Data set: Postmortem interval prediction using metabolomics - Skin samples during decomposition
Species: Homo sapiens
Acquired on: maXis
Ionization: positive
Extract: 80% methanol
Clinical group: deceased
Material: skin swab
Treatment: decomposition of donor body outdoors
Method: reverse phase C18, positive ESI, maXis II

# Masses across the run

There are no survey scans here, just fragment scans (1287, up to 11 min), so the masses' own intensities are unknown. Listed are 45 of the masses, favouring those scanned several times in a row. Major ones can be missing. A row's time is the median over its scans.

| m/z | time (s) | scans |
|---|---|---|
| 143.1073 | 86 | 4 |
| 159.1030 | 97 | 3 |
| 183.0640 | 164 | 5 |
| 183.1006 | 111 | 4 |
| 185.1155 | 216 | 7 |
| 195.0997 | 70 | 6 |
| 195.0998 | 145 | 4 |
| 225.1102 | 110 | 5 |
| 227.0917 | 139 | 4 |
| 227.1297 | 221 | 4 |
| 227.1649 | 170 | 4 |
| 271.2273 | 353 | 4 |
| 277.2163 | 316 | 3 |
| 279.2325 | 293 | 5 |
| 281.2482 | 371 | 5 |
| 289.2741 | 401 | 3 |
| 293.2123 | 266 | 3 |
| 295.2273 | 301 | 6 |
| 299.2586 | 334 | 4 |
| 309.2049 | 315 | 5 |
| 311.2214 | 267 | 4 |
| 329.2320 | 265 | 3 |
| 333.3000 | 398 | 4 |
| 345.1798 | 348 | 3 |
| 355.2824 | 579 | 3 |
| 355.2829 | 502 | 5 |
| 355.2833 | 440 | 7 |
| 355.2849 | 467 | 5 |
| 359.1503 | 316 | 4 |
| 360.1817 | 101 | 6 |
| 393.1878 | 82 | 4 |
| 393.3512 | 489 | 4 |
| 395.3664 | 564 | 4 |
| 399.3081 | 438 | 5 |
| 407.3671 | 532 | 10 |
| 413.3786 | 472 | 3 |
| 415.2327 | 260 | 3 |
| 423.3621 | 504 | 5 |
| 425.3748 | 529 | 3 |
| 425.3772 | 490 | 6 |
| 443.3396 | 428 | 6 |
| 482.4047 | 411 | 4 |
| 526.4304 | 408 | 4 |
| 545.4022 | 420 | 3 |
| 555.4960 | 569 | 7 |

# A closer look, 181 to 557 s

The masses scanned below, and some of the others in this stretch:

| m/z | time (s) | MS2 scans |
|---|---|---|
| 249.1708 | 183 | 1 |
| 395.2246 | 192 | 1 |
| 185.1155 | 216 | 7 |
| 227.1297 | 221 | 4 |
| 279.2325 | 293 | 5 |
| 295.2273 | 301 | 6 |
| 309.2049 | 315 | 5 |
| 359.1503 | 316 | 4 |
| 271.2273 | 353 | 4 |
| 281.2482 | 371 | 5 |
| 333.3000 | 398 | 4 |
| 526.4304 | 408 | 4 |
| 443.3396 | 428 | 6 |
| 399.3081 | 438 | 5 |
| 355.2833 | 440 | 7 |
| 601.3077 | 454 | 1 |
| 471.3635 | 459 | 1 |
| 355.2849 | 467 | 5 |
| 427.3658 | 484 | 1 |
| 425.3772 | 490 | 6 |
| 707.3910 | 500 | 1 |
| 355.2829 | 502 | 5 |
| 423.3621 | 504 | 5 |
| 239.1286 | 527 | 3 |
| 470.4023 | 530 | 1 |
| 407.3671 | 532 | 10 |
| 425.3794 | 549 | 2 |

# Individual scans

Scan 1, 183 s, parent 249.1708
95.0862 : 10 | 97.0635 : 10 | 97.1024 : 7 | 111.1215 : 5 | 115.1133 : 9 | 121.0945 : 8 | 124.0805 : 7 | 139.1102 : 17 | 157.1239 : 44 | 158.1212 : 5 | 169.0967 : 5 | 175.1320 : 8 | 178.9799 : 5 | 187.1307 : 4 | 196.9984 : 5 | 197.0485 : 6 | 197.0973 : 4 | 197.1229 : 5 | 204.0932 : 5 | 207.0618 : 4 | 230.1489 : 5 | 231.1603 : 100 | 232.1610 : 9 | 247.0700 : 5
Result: Best ion formula, uncertain: C12H25O5+.
Fragment ions:
  231.1603: C12H23O4+ (H2O lost)
  175.1320: C9H19O3+ (C3H6O2 lost)
  157.1239: C9H17O2+ (C3H8O3 lost)
  139.1102: C9H15O+
  115.1133: C7H15O+ (C5H10O4 lost)
  97.1024: C7H13+ (C5H12O5 lost)
  97.0635: C6H9O+
  95.0862: C7H11+

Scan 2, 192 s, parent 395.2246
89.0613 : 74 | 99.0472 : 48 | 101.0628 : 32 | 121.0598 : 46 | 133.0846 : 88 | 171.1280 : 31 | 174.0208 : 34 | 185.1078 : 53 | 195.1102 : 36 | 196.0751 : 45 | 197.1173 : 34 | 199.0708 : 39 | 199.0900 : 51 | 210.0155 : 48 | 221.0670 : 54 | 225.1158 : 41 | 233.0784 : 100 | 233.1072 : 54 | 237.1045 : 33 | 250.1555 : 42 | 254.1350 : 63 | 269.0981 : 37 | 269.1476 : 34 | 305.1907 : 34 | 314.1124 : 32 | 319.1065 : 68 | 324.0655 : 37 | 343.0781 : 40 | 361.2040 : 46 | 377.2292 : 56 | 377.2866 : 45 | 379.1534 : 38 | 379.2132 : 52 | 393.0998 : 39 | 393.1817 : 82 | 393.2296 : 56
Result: Best ion formula, uncertain: C17H32N4NaO5+. This spectrum alone may not be enough to confirm it.

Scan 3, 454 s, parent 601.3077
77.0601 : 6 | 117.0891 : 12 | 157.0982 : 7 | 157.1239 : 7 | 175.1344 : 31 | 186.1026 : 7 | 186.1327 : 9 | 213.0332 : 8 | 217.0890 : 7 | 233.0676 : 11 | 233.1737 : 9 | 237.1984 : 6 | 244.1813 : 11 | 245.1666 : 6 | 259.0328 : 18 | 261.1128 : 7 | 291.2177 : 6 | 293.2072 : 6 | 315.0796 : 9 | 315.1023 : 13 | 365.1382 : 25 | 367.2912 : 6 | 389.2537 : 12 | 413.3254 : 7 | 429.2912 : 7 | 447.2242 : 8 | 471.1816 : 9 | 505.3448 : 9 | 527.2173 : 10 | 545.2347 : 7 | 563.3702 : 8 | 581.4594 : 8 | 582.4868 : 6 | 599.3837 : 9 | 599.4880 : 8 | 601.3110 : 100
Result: Best ion formula, uncertain: C28H51NaO10P+. A better scan would help confirm this.
Fragment ions:
  601.3110: C28H51NaO10P+ precursor
  505.3448: C28H50NaO6+ (HO4P lost)
  293.2072: C16H30NaO3+
  291.2177: C15H31O5+
  233.1737: C12H25O4+
  233.0676: C9H13O7+
  175.1344: C9H19O3+
  157.1239: C9H17O2+
  77.0601: C3H9O2+

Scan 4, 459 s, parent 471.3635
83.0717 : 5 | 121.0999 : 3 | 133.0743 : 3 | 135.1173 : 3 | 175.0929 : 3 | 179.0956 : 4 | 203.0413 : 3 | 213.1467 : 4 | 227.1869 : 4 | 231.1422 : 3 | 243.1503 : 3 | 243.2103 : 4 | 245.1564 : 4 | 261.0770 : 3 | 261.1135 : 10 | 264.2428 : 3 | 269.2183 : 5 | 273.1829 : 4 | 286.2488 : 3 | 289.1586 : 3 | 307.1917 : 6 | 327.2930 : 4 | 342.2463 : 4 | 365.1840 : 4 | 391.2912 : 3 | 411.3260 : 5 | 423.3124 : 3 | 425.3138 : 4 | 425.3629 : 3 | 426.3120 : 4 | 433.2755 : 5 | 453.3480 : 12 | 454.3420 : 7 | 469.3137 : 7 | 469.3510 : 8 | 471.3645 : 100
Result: Mass differences fit NH3 to 454.3420, CH2O2 to 425.3629. Small ions: 135.1173 C10H15+. Formula: undetermined. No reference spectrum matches.

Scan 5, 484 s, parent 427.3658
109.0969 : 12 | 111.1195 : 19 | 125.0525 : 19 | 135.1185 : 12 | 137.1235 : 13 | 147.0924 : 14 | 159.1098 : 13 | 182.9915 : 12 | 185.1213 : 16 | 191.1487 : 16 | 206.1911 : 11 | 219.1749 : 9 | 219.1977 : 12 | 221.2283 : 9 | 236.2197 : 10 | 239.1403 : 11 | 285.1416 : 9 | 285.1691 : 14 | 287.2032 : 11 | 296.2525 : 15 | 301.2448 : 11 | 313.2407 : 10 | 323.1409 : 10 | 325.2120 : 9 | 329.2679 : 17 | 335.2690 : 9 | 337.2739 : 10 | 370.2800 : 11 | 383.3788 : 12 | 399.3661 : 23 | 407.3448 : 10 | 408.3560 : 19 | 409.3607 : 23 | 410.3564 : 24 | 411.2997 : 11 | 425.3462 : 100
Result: Mass differences fit CO2 to 383.3788. Small ions: 135.1185 C10H15+. Formula: undetermined. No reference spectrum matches.

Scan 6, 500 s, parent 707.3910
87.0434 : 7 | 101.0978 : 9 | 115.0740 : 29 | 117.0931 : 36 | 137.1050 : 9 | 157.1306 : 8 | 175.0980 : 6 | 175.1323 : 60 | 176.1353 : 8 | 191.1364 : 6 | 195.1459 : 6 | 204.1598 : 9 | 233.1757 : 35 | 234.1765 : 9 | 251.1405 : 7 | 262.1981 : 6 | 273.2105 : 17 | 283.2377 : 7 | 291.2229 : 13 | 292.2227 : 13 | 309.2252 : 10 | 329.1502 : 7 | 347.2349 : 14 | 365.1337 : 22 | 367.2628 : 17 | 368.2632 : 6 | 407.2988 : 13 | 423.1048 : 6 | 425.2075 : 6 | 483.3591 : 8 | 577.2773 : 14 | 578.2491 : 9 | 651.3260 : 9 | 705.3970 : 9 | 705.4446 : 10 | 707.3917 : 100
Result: Mass differences fit C4H8 to 651.3260. Small ions: 101.0978 C6H13O+, 87.0434 C4H7O2+. Formula: undetermined. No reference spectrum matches.

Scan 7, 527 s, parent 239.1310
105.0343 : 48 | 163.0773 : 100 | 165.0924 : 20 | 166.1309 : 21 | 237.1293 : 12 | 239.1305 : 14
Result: Tentative formulas, best first: C10H23O4S+ 0.09. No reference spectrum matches.

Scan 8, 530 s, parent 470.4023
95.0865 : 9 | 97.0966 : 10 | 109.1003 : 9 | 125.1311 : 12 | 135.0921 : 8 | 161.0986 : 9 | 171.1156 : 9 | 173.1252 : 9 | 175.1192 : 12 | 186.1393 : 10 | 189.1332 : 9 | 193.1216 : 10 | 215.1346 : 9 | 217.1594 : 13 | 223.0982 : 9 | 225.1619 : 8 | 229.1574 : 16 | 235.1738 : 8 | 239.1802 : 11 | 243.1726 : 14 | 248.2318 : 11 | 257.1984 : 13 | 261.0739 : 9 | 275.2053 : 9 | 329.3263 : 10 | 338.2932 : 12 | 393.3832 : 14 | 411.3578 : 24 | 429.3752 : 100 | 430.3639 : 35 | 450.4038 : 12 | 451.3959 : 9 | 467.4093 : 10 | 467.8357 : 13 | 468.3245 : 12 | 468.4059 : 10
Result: Small ions: 125.1311 C9H17+, 95.0865 C7H11+. Tentative formulas, best first: C31H52NO2+ 0.26. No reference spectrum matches.

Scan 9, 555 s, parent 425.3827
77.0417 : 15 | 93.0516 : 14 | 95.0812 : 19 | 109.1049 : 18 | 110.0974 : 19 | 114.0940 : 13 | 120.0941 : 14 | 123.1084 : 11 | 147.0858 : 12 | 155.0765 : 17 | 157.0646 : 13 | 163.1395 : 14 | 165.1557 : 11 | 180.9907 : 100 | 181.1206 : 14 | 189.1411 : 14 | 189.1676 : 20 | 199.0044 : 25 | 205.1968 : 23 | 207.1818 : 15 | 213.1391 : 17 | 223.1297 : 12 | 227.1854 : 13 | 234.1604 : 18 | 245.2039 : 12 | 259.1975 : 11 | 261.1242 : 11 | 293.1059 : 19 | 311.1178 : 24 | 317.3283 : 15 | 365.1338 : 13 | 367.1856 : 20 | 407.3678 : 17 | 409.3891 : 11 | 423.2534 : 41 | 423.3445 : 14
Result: Small ions: 110.0974 C7H12N+. Formula: undetermined. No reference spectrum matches.

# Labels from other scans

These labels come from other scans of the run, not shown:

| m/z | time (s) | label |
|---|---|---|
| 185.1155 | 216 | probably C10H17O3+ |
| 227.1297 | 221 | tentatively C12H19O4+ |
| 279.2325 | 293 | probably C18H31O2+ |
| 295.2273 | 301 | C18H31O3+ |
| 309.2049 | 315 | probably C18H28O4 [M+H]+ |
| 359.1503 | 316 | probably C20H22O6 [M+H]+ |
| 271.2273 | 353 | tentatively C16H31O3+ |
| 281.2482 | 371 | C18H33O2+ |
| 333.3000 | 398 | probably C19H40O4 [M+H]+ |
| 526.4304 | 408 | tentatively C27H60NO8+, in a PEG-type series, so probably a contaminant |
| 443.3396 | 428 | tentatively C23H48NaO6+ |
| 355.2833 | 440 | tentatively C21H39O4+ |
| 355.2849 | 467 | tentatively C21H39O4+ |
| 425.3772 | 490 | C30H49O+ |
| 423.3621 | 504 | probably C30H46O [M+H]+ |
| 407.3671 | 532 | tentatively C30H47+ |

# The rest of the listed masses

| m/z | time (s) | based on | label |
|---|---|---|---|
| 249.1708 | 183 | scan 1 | tentatively C12H25O5+ |
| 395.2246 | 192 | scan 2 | tentatively C17H32N4NaO5+ |
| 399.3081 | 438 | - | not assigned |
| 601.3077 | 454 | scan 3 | tentatively C28H51NaO10P+ |
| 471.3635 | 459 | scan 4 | not assigned |
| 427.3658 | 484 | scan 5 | not assigned |
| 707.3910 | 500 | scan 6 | not assigned |
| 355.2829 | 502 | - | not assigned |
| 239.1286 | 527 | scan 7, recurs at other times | not assigned (perhaps background, or a peak's tail) |
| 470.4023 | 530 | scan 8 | not assigned |
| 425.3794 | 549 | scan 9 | not assigned |